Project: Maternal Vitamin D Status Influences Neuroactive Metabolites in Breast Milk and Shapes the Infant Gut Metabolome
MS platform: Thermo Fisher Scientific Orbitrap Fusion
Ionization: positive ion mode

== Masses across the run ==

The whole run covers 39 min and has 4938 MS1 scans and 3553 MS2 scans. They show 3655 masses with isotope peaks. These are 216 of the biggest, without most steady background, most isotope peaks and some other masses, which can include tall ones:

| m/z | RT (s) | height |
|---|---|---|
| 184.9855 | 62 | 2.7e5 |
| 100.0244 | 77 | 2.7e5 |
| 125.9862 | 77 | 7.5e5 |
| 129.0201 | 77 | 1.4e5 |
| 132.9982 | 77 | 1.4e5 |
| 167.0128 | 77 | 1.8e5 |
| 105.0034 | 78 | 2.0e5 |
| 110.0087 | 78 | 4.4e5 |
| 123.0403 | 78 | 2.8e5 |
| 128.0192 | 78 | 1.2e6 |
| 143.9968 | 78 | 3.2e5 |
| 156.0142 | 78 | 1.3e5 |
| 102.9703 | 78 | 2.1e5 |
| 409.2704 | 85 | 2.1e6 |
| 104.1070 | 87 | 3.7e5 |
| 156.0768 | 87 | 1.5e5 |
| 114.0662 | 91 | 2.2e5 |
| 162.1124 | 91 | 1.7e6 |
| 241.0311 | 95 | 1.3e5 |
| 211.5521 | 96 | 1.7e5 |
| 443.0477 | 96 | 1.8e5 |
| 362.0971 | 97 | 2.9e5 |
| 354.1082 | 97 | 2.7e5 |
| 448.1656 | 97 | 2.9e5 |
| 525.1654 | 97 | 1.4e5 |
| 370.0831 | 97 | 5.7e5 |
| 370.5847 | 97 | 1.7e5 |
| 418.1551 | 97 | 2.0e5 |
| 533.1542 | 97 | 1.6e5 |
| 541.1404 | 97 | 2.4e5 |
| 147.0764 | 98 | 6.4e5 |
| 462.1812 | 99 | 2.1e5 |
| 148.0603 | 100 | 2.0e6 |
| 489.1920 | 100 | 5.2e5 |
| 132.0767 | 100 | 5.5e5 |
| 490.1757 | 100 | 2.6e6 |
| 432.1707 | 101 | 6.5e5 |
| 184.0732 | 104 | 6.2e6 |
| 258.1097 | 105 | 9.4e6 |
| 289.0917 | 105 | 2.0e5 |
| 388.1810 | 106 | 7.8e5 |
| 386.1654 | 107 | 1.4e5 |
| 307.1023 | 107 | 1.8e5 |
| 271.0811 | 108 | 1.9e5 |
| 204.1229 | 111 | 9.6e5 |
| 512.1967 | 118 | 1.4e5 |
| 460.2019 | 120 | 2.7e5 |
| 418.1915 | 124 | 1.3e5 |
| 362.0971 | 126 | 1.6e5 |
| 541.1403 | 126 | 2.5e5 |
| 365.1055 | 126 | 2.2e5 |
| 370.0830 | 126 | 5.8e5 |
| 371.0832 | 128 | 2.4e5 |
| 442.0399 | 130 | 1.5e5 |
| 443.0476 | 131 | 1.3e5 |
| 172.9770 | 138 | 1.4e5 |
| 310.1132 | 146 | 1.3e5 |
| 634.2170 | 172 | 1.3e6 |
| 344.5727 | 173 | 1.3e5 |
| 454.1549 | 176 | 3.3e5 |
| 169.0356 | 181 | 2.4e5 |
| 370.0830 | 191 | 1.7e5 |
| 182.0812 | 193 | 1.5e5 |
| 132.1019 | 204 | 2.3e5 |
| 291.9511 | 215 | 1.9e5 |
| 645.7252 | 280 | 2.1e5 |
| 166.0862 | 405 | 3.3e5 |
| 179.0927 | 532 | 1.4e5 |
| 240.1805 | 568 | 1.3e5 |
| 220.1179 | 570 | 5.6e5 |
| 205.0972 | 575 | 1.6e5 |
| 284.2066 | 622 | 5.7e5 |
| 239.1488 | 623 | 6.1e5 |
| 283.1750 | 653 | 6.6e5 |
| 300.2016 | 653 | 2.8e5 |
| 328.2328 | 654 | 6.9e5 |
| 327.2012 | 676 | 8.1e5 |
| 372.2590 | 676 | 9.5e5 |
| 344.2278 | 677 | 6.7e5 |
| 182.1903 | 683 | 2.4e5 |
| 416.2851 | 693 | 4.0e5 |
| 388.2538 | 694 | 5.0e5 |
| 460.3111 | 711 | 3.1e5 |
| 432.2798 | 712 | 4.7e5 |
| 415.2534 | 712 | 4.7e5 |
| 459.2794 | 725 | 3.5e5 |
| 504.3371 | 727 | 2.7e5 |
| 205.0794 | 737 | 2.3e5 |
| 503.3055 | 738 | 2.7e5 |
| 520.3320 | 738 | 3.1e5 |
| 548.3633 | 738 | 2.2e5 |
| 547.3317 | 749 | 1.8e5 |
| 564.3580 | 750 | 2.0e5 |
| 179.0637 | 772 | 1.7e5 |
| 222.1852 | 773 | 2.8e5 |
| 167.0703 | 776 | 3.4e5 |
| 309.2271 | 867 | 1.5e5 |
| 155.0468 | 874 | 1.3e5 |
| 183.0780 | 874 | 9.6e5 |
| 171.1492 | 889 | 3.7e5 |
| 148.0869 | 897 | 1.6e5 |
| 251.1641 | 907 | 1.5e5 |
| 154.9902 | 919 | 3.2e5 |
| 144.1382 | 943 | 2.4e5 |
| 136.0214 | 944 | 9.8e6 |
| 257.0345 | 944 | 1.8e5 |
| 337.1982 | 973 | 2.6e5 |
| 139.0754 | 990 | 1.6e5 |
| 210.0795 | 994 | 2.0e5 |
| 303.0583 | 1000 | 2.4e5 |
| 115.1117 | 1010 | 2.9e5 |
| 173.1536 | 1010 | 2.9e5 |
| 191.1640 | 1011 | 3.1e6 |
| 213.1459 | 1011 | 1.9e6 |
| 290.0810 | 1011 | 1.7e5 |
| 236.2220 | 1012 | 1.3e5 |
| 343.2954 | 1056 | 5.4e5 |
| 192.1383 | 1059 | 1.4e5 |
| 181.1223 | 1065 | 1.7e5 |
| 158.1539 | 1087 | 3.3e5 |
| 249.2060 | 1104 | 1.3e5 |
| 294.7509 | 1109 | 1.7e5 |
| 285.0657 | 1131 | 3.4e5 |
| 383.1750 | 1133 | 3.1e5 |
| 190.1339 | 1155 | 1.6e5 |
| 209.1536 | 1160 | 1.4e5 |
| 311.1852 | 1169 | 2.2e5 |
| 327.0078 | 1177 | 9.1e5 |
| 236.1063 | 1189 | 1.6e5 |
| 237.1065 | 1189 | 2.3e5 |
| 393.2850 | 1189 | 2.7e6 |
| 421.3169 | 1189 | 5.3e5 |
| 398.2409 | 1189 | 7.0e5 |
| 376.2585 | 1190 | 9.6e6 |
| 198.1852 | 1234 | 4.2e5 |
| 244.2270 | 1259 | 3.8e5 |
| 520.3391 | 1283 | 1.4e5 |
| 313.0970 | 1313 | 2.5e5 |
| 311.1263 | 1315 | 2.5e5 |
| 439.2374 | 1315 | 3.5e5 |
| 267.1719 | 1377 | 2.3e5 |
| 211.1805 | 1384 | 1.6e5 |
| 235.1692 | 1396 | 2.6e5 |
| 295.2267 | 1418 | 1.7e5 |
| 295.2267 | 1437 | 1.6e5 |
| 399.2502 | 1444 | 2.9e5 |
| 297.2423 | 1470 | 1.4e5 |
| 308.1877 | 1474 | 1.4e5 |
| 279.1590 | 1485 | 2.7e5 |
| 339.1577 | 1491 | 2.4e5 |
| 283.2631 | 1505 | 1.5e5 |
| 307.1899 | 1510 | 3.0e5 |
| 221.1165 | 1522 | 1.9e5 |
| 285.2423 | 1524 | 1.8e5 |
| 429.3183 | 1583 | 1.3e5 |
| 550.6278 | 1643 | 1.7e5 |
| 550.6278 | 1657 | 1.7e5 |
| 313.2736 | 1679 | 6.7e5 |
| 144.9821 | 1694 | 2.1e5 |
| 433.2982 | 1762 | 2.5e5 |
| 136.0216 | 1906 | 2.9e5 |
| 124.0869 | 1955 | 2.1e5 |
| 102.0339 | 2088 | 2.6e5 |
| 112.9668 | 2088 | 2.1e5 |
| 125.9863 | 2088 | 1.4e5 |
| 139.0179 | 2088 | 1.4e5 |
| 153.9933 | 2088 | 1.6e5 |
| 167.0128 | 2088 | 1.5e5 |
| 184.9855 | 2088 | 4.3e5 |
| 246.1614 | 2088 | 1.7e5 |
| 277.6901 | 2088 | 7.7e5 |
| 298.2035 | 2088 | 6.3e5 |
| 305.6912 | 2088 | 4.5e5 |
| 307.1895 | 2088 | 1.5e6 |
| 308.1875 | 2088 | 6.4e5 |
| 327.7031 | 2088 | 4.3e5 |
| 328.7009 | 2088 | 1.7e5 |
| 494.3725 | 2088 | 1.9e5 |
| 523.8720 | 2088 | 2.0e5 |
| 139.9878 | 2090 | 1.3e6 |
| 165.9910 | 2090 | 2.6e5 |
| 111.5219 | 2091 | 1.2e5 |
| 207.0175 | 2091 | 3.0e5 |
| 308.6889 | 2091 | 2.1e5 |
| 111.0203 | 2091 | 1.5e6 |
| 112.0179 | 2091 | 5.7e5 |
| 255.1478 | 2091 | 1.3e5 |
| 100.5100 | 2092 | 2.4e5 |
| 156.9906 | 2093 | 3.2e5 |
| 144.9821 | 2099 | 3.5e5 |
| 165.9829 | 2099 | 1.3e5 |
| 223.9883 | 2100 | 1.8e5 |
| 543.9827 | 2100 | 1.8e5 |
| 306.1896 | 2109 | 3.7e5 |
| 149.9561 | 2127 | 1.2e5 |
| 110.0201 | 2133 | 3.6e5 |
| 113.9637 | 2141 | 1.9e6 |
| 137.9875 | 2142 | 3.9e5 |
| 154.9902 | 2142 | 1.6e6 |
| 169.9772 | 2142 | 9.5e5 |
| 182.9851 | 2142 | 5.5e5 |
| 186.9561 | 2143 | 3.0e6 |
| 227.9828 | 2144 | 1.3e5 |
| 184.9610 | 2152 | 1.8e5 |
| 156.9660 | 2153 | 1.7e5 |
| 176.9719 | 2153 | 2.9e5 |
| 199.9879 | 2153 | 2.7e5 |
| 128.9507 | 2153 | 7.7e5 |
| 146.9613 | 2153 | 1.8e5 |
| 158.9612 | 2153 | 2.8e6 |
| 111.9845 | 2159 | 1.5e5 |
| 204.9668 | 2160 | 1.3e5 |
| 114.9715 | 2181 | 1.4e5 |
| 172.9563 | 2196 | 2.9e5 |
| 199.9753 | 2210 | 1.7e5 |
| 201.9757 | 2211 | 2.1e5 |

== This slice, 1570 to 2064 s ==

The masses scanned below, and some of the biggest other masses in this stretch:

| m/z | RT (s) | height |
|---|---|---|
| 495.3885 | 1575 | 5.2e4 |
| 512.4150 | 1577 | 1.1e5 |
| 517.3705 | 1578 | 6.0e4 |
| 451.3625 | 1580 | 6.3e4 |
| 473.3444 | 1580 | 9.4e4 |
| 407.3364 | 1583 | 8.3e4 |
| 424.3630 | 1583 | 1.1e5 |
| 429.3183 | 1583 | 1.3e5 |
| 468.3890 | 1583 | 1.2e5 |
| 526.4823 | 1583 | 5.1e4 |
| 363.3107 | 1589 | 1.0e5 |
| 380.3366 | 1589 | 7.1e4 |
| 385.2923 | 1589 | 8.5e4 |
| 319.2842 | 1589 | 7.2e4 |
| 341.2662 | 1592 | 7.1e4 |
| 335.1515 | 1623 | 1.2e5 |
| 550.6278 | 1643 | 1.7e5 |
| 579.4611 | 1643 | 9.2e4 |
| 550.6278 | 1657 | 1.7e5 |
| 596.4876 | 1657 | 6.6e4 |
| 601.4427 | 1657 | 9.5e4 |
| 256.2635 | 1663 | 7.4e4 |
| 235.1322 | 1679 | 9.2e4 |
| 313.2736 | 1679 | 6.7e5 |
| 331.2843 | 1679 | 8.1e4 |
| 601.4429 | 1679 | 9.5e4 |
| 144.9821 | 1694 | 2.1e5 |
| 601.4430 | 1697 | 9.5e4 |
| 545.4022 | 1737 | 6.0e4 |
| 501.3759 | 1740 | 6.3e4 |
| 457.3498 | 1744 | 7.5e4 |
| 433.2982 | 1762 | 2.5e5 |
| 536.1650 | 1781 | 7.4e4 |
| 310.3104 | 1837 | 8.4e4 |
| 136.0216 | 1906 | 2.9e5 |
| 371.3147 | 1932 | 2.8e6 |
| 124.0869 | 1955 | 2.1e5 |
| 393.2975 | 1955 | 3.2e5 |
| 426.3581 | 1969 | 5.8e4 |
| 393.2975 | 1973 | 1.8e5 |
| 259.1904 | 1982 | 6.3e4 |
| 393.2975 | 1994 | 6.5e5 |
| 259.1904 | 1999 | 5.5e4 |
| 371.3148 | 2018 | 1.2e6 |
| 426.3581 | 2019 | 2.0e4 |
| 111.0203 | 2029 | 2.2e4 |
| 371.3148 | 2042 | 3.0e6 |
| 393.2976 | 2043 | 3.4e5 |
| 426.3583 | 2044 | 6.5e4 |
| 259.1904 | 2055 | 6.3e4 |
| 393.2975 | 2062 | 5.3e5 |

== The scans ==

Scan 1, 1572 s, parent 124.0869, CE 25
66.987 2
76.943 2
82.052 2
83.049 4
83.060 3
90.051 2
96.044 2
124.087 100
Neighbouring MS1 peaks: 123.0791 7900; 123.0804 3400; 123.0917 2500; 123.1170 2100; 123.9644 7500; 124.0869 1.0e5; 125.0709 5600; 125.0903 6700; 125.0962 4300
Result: Best ion formula, uncertain: C6H10N3+.

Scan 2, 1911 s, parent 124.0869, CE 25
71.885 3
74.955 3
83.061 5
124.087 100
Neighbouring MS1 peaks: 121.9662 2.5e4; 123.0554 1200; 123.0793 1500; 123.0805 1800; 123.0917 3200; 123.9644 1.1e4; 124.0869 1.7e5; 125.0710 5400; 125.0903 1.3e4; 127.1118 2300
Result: The ion is C6H10N3+.

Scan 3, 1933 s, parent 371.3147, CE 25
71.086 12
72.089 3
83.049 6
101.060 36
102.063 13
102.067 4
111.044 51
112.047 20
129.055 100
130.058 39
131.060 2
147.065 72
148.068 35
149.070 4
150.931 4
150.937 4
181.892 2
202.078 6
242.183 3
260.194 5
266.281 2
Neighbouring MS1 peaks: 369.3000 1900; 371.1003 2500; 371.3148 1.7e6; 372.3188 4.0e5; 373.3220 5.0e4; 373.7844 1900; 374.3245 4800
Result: [M+H]+ of C22H42O4; probably Di(2-ethylhexyl) adipate, CCCCC(CC)COC(=O)CCCCC(=O)OCC(CC)CCCC or a near isomer. Estimated probability 0.87. Class: Fatty Acyls.
Candidates for C22H42O4 [M+H]+, with the chance of each:
- Di(2-ethylhexyl) adipate, CCCCC(CC)COC(=O)CCCCC(=O)OCC(CC)CCCC (0.44)
- not listed (0.56)
Peaks:
- 71.086: C5H11+
- 83.049: C5H7O+
- 101.060: C5H9O2+
- 111.044: C6H7O2+
- 129.055: C6H9O3+
- 147.065: C6H11O4+

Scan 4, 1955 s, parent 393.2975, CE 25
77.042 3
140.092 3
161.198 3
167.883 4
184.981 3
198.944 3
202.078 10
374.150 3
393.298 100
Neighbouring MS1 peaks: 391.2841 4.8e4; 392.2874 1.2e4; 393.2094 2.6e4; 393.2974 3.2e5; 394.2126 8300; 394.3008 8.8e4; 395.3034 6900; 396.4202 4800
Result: Best ion formula, uncertain: C22H42NaO4+. This scan alone may not settle the call.

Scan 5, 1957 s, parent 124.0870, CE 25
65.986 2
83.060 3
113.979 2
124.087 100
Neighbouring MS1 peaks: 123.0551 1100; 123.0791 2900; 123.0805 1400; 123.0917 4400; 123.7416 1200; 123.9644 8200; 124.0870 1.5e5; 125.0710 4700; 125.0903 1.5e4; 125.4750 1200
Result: The ion is C6H10N3+.

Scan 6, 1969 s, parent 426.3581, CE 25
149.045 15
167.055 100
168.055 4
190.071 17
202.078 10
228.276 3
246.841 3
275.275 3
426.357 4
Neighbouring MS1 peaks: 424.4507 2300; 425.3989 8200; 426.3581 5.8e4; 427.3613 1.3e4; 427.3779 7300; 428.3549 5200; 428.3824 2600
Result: Likely siloxane background ion. Estimated probability 0.95.

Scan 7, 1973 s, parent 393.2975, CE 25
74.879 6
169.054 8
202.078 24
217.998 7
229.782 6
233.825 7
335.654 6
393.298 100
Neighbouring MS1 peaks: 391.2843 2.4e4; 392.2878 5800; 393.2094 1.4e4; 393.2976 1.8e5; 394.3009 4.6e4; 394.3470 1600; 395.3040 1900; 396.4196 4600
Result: The ion is C22H42NaO4+. Another ion of the same compound would help confirm this.

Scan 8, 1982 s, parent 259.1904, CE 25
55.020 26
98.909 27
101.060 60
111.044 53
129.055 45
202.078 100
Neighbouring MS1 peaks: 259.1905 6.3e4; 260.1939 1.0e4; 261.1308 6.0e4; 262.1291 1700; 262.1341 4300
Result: Ion C14H27O4+, likely [M+H]+ of C14H26O4; structure open. Estimated probability 0.98. Class: Fatty Acyls.
Peaks:
- 101.060: C5H9O2+
- 111.044: C6H7O2+
- 129.055: C6H9O3+

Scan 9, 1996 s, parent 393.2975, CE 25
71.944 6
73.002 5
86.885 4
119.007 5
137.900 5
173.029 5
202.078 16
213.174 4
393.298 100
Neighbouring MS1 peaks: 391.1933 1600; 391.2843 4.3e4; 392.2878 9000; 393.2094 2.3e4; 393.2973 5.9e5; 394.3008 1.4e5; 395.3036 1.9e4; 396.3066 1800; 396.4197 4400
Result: Best ion formula, uncertain: C22H42NaO4+. This scan alone may not settle the call.

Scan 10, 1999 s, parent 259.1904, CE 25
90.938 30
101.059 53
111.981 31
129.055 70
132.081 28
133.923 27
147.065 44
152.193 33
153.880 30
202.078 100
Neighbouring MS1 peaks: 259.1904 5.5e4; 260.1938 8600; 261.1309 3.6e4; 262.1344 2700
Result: The ion is C14H27O4+. This scan alone may not settle the call. Much of the strong signal is not assigned to this ion.

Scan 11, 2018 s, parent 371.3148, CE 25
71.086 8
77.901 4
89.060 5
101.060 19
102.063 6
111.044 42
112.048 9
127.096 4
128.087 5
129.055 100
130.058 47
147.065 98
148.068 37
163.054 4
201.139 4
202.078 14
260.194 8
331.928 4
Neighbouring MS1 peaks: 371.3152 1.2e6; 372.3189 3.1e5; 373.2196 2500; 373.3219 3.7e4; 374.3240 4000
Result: [M+H]+ of C22H42O4; probably Di(2-ethylhexyl) adipate, CCCCC(CC)COC(=O)CCCCC(=O)OCC(CC)CCCC or a near isomer. Estimated probability 0.86.
Candidates for C22H42O4 [M+H]+, with the chance of each:
- Di(2-ethylhexyl) adipate, CCCCC(CC)COC(=O)CCCCC(=O)OCC(CC)CCCC (0.43)
- not listed (0.57)
Peaks:
- 71.086: C5H11+
- 101.060: C5H9O2+
- 111.044: C6H7O2+
- 129.055: C6H9O3+
- 147.065: C6H11O4+

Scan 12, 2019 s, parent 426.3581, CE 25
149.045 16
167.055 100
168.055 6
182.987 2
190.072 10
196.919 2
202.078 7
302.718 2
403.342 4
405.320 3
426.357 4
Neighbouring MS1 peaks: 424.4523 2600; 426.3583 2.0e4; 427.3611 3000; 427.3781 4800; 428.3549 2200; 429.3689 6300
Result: Likely siloxane background ion. Estimated probability 0.95.

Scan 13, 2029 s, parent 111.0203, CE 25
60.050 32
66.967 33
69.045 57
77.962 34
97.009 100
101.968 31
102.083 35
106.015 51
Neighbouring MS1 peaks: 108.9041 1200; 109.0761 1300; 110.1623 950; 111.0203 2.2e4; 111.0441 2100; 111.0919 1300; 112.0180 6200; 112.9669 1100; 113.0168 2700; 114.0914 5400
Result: Best ion formula, uncertain: C2H8O3P+. Much of the strong signal is not assigned to this ion.

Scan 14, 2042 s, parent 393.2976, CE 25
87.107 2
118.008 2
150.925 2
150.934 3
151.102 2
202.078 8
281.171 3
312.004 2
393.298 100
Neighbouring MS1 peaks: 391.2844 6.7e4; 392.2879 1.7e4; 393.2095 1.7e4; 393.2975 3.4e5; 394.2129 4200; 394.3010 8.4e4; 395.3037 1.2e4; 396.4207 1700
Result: Best ion formula, uncertain: C22H42NaO4+. This scan alone may not settle the call.

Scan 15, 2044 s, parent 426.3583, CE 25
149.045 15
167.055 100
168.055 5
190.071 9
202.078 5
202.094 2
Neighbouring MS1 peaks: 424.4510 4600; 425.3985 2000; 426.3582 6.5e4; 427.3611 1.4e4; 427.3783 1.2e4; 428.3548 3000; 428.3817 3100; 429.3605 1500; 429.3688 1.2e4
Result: Likely siloxane background ion. Estimated probability 0.95.

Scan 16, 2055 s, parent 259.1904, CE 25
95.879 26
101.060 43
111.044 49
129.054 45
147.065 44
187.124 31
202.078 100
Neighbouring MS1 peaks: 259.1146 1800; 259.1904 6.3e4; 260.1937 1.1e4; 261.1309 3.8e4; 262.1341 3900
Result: Ion C14H27O4+, likely [M+H]+ of C14H26O4; structure open. The call may need more than this one scan. Estimated probability 0.70.
Candidates for C14H26O4 [M+H]+, with the chance of each:
- Mono(2-ethylhexyl) adipate, CCCCC(CC)COC(=O)CCCCC(=O)O (0.10)
- Diisobutyl adipate, CC(C)COC(=O)CCCCC(=O)OCC(C)C (0.05)
- dibutyladipate, CCCCOC(=O)CCCCC(=O)OCCCC (0.03)
- not listed (0.82)
Peaks:
- 101.060: C5H9O2+
- 111.044: C6H7O2+
- 129.054: C6H9O3+
- 147.065: C6H11O4+

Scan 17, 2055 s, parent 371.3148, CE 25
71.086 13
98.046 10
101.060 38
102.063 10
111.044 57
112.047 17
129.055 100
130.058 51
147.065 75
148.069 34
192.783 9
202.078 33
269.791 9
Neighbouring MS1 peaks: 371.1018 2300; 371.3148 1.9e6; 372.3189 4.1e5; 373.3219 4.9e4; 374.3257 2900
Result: [M+H]+ of C22H42O4; probably Di(2-ethylhexyl) adipate, CCCCC(CC)COC(=O)CCCCC(=O)OCC(CC)CCCC or a near isomer. Estimated probability 0.86.
Candidates for C22H42O4 [M+H]+, with the chance of each:
- Di(2-ethylhexyl) adipate, CCCCC(CC)COC(=O)CCCCC(=O)OCC(CC)CCCC (0.43)
- not listed (0.57)
Peaks:
- 71.086: C5H11+
- 101.060: C5H9O2+
- 111.044: C6H7O2+
- 129.055: C6H9O3+
- 147.065: C6H11O4+

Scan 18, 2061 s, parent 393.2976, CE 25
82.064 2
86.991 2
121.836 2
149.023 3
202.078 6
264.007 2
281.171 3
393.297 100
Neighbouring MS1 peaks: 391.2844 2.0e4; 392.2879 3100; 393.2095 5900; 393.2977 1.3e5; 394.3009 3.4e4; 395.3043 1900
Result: The ion is C22H42NaO4+. This scan alone may not settle the call.

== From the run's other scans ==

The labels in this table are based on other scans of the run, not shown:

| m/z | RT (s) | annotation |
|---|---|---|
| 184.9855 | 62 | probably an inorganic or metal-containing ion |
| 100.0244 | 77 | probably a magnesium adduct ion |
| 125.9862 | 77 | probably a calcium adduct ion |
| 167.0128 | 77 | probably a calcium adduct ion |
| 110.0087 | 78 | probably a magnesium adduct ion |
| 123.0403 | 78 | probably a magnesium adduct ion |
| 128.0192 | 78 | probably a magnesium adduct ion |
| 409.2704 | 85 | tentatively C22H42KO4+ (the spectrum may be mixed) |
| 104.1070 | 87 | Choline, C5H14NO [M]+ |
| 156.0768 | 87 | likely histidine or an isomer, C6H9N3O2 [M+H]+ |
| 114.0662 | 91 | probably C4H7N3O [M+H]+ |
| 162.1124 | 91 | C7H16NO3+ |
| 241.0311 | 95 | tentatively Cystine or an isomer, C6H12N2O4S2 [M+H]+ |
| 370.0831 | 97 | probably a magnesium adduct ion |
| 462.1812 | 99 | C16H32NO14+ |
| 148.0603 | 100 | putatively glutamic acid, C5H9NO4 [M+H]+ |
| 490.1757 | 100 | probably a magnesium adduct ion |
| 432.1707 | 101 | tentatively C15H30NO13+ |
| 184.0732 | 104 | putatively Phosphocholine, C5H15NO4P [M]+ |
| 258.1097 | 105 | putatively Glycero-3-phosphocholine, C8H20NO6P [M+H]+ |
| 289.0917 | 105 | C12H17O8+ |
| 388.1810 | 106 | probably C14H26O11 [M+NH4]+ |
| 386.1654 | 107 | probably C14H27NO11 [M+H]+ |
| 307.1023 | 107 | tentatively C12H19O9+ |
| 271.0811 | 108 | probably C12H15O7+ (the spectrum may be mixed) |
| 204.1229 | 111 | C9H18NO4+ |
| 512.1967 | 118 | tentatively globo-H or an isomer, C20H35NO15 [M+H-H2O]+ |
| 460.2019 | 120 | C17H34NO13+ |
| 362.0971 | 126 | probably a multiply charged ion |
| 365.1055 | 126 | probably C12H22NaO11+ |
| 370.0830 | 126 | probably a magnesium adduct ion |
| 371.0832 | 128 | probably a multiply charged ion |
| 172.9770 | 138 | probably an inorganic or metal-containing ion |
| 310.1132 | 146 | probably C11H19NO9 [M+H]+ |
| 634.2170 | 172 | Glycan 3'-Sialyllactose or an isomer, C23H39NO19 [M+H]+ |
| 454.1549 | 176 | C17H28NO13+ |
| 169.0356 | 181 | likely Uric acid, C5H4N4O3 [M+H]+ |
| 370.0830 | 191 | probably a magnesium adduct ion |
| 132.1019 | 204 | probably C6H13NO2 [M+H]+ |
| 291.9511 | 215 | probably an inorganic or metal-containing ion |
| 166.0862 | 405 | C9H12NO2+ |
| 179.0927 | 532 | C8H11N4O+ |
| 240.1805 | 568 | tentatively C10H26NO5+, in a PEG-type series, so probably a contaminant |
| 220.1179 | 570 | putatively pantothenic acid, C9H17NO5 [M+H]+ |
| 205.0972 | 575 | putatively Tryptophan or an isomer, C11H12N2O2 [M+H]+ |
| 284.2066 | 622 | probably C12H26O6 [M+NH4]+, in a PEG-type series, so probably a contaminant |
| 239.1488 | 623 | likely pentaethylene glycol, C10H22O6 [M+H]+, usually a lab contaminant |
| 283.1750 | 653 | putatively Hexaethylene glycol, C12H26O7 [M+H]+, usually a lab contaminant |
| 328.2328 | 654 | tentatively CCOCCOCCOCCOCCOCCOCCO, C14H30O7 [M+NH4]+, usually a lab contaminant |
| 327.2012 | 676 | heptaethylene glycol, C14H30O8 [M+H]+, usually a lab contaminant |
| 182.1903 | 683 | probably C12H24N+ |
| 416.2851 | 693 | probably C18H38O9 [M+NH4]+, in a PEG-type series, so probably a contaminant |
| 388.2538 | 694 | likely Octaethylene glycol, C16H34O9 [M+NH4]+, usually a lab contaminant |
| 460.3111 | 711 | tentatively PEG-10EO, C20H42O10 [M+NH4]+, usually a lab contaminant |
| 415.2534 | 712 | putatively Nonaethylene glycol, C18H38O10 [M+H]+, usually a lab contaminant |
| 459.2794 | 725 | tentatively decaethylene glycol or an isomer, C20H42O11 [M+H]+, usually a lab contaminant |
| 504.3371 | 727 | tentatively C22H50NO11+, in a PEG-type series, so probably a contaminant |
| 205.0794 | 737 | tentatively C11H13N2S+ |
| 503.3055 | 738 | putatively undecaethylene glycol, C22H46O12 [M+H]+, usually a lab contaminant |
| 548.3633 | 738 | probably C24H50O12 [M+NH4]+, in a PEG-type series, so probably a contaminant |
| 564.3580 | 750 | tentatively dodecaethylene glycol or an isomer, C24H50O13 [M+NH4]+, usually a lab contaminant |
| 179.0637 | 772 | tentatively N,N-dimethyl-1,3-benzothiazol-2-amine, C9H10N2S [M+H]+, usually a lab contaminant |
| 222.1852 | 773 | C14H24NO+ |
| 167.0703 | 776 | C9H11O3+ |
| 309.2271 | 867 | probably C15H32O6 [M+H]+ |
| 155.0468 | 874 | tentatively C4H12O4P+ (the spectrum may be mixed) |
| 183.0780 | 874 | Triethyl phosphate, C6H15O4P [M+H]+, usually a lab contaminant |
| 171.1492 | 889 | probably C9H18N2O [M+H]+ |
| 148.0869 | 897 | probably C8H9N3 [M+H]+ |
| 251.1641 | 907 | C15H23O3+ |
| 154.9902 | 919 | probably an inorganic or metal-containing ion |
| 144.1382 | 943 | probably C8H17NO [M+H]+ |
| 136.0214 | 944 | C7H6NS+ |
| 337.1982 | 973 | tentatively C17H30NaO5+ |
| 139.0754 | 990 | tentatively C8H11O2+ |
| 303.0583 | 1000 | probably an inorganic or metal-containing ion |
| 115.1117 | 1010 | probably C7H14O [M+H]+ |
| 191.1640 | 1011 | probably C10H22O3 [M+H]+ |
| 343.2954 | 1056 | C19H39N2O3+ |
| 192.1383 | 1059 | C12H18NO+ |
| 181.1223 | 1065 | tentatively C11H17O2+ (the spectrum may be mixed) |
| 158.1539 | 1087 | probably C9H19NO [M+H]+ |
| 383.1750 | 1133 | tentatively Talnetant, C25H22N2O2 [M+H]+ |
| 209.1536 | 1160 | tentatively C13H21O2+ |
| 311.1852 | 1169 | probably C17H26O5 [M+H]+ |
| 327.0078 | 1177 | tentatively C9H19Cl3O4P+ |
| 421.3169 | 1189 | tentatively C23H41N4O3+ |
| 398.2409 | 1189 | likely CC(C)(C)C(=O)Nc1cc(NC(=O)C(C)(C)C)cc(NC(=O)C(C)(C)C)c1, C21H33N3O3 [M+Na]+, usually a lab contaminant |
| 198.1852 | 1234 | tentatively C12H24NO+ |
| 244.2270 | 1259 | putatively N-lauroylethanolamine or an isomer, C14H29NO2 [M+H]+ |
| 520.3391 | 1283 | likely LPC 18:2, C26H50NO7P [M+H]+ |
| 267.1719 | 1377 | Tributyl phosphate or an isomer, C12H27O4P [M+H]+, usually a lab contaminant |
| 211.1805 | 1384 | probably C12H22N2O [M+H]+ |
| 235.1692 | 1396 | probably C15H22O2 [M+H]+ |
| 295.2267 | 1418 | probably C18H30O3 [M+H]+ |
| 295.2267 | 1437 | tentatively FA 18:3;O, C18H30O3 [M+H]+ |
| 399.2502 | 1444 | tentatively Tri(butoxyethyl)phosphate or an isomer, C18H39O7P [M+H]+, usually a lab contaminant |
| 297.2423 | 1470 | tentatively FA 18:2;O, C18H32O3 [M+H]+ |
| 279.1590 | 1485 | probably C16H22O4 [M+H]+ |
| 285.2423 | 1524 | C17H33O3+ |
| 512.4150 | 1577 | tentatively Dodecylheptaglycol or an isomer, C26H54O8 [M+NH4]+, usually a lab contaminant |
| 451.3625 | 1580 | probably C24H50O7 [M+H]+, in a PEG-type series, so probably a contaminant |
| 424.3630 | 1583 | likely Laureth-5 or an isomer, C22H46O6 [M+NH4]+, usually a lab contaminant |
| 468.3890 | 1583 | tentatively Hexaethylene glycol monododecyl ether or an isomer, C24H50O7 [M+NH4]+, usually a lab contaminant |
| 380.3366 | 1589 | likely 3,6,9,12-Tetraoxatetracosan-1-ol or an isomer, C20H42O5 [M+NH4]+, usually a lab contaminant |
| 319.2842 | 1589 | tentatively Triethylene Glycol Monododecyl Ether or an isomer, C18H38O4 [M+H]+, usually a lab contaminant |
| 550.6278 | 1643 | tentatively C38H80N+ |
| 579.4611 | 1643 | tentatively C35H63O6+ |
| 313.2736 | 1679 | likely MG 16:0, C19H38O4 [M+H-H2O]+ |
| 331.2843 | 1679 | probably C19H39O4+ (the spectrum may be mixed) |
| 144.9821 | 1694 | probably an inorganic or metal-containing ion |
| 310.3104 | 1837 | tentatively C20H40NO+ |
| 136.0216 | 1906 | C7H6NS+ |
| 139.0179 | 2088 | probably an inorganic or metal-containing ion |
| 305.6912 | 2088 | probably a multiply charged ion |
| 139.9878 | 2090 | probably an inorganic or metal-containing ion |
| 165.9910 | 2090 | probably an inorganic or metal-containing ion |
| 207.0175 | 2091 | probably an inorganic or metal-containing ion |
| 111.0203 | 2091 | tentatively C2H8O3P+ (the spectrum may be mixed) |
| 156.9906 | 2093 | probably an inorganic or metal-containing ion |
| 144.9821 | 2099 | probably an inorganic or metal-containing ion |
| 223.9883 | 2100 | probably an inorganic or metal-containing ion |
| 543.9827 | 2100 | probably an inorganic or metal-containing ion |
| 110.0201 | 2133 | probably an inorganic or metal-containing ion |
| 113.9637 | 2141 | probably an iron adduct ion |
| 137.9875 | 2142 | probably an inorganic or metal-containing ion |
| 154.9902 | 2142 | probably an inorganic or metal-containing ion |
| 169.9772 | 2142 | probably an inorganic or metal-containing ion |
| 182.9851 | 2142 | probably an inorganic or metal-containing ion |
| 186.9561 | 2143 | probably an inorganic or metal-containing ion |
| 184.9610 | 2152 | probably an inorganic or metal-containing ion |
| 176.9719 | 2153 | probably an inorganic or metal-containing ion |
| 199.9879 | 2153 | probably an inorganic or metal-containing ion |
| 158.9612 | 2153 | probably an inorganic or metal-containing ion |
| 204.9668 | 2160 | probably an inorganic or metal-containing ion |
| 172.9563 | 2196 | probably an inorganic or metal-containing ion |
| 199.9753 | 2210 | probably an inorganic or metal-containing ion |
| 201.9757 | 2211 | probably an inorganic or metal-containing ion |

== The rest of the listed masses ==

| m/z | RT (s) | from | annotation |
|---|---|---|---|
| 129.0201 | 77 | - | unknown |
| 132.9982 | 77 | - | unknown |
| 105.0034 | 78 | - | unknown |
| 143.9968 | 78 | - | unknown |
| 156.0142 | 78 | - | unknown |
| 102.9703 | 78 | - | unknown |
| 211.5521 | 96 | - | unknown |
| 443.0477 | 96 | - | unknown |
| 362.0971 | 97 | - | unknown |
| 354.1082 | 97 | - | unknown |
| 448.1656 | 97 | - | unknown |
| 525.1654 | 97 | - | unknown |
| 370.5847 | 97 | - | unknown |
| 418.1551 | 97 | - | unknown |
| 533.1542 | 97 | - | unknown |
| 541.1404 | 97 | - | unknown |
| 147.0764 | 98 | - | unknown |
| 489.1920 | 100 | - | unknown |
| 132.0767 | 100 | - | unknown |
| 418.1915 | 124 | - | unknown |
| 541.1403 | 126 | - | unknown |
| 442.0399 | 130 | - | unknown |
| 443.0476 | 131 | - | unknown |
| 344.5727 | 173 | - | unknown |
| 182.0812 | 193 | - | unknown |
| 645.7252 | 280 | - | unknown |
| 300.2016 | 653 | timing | probably [M+NH4]+ of the molecule that gives 283.1750 (putatively Hexaethylene glycol), usually a lab contaminant |
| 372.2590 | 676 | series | likely an ethoxylated polymer, one of a series 44.026 Da apart in neutral mass |
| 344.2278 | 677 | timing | probably [M+NH4]+ of the molecule that gives 327.2012 (heptaethylene glycol), usually a lab contaminant |
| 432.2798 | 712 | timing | probably [M+NH4]+ of the molecule that gives 415.2534 (putatively Nonaethylene glycol), usually a lab contaminant |
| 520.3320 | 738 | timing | probably [M+NH4]+ of the molecule that gives 503.3055 (putatively undecaethylene glycol), usually a lab contaminant |
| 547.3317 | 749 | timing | probably [M+H]+ of the molecule that gives 564.3580 (tentatively dodecaethylene glycol or an isomer), usually a lab contaminant |
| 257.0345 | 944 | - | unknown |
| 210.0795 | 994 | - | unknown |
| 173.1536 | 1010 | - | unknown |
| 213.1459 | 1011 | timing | probably [M+Na]+ of the molecule that gives 191.1640 (C10H22O3) |
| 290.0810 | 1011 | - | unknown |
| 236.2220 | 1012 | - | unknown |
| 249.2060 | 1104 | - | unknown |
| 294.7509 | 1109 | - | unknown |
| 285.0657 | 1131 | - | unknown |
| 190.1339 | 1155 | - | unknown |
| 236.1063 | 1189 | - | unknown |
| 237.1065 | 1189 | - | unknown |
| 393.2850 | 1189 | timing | probably [M+NH4]+ of the molecule that gives 398.2409 (C21H33N3O3), usually a lab contaminant |
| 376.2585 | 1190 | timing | probably [M+H]+ of the molecule that gives 398.2409 (C21H33N3O3), usually a lab contaminant |
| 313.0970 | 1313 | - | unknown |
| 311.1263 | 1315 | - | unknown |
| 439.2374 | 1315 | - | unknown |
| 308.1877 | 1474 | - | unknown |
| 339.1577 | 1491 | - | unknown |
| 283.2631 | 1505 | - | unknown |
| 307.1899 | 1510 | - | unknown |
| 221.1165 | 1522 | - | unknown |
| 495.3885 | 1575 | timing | probably [M+H]+ of the molecule that gives 512.4150 (tentatively Dodecylheptaglycol or an isomer), usually a lab contaminant |
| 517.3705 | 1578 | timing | probably [M+Na]+ of the molecule that gives 512.4150 (tentatively Dodecylheptaglycol or an isomer), usually a lab contaminant |
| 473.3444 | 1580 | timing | probably [M+Na]+ of the molecule that gives 451.3625 (C24H50O7), in a PEG-type series, so probably a contaminant |
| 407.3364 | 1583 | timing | probably [M+H]+ of the molecule that gives 424.3630 (likely Laureth-5 or an isomer), usually a lab contaminant |
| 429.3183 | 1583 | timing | probably [M+Na]+ of the molecule that gives 424.3630 (likely Laureth-5 or an isomer), usually a lab contaminant |
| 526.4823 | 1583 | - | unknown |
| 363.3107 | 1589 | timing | probably [M+H]+ of the molecule that gives 380.3366 (likely 3,6,9,12-Tetraoxatetracosan-1-ol or an isomer), usually a lab contaminant |
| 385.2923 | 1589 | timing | probably [M+Na]+ of the molecule that gives 380.3366 (likely 3,6,9,12-Tetraoxatetracosan-1-ol or an isomer), usually a lab contaminant |
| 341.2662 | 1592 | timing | probably [M+Na]+ of the molecule that gives 319.2842 (tentatively Triethylene Glycol Monododecyl Ether or an isomer), usually a lab contaminant |
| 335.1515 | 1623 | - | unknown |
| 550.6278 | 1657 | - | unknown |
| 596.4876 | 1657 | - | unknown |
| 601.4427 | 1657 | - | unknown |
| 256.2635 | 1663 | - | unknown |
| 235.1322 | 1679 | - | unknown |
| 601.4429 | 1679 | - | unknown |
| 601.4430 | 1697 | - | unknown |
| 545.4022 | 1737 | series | likely an ethoxylated polymer, one of a series 44.026 Da apart in neutral mass |
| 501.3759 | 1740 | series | likely an ethoxylated polymer, one of a series 44.026 Da apart in neutral mass |
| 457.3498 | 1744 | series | likely an ethoxylated polymer, one of a series 44.026 Da apart in neutral mass |
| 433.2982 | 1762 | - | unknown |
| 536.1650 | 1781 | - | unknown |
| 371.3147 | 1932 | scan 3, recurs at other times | likely Di(2-ethylhexyl) adipate or an isomer, C22H42O4 [M+H]+, usually a lab contaminant (perhaps background, or a peak's tail) |
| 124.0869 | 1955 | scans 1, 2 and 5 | tentatively C6H10N3+ |
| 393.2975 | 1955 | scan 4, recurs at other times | tentatively C22H42NaO4+ (perhaps background, or a peak's tail) |
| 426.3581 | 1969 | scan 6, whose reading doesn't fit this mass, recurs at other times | unknown (perhaps background, or a peak's tail) |
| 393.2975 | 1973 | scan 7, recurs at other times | probably C22H42NaO4+ (perhaps background, or a peak's tail) |
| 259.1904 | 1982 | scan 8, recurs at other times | probably C14H26O4 [M+H]+ (perhaps background, or a peak's tail) |
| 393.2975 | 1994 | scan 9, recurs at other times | tentatively C22H42NaO4+ (perhaps background, or a peak's tail) |
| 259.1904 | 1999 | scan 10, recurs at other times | probably C14H27O4+ (the spectrum may be mixed) (perhaps background, or a peak's tail) |
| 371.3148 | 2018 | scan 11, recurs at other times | likely Di(2-ethylhexyl) adipate or an isomer, C22H42O4 [M+H]+, usually a lab contaminant (perhaps background, or a peak's tail) |
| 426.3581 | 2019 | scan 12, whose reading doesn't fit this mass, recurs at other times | unknown (perhaps background, or a peak's tail) |
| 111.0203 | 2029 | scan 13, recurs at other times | tentatively C2H8O3P+ (the spectrum may be mixed) (perhaps background, or a peak's tail) |
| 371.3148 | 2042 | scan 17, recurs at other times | likely Di(2-ethylhexyl) adipate or an isomer, C22H42O4 [M+H]+, usually a lab contaminant (perhaps background, or a peak's tail) |
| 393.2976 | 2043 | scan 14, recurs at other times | tentatively C22H42NaO4+ (perhaps background, or a peak's tail) |
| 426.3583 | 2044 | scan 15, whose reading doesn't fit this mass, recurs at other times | unknown (perhaps background, or a peak's tail) |
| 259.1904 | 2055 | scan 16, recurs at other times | probably C14H26O4 [M+H]+ (perhaps background, or a peak's tail) |
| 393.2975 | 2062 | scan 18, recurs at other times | probably C22H42NaO4+ (perhaps background, or a peak's tail) |
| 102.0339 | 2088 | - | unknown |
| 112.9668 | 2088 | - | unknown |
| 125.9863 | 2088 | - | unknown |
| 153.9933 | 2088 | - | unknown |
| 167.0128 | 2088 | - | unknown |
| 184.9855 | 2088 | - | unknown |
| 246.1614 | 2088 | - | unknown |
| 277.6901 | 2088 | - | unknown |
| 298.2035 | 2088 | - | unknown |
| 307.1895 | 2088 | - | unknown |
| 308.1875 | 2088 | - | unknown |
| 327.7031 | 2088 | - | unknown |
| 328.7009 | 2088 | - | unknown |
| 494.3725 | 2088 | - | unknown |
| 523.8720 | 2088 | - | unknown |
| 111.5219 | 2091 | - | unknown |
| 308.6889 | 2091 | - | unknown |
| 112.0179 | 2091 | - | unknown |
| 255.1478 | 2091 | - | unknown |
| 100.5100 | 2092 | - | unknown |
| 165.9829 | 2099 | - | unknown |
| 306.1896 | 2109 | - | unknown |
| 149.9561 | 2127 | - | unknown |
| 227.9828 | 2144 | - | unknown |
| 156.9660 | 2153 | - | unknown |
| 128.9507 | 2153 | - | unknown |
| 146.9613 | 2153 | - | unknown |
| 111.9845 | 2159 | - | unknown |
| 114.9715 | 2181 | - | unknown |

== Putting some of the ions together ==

- At 653 s, 2 masses probably come from one molecule, putatively Hexaethylene glycol (C12H26O7), usually a lab contaminant: 283.1750 [M+H]+ and 300.2016 [M+NH4]+.
- At 676 s, 2 masses probably come from one molecule, heptaethylene glycol (C14H30O8), usually a lab contaminant: 327.2012 [M+H]+ and 344.2278 [M+NH4]+.
- At 712 s, 2 masses probably come from one molecule, putatively Nonaethylene glycol (C18H38O10), usually a lab contaminant: 415.2534 [M+H]+ and 432.2798 [M+NH4]+.
- At 738 s, 2 masses probably come from one molecule, putatively undecaethylene glycol (C22H46O12), usually a lab contaminant: 503.3055 [M+H]+ and 520.3320 [M+NH4]+.
- At 750 s, 2 masses probably come from one molecule, tentatively dodecaethylene glycol or an isomer (C24H50O13), usually a lab contaminant: 564.3580 [M+NH4]+ and 547.3317 [M+H]+.
- At 1011 s, 2 masses probably come from one molecule, C10H22O3: 191.1640 [M+H]+ and 213.1459 [M+Na]+.
- At 1189 s, 3 masses probably come from one molecule, likely CC(C)(C)C(=O)Nc1cc(NC(=O)C(C)(C)C)cc(NC(=O)C(C)(C)C)c1 (C21H33N3O3), usually a lab contaminant: 398.2409 [M+Na]+, 376.2585 [M+H]+ and 393.2850 [M+NH4]+.
- At 1577 s, 3 masses probably come from one molecule, tentatively Dodecylheptaglycol or an isomer (C26H54O8), usually a lab contaminant: 512.4150 [M+NH4]+, 495.3885 [M+H]+ and 517.3705 [M+Na]+.
- At 1580 s, 2 masses probably come from one molecule, C24H50O7, in a PEG-type series, so probably a contaminant: 451.3625 [M+H]+ and 473.3444 [M+Na]+.
- At 1583 s, 3 masses probably come from one molecule, likely Laureth-5 or an isomer (C22H46O6), usually a lab contaminant: 424.3630 [M+NH4]+, 407.3364 [M+H]+ and 429.3183 [M+Na]+.
- At 1589 s, 3 masses probably come from one molecule, likely 3,6,9,12-Tetraoxatetracosan-1-ol or an isomer (C20H42O5), usually a lab contaminant: 380.3366 [M+NH4]+, 363.3107 [M+H]+ and 385.2923 [M+Na]+.
- At 1589 s, 2 masses probably come from one molecule, tentatively Triethylene Glycol Monododecyl Ether or an isomer (C18H38O4), usually a lab contaminant: 319.2842 [M+H]+ and 341.2662 [M+Na]+.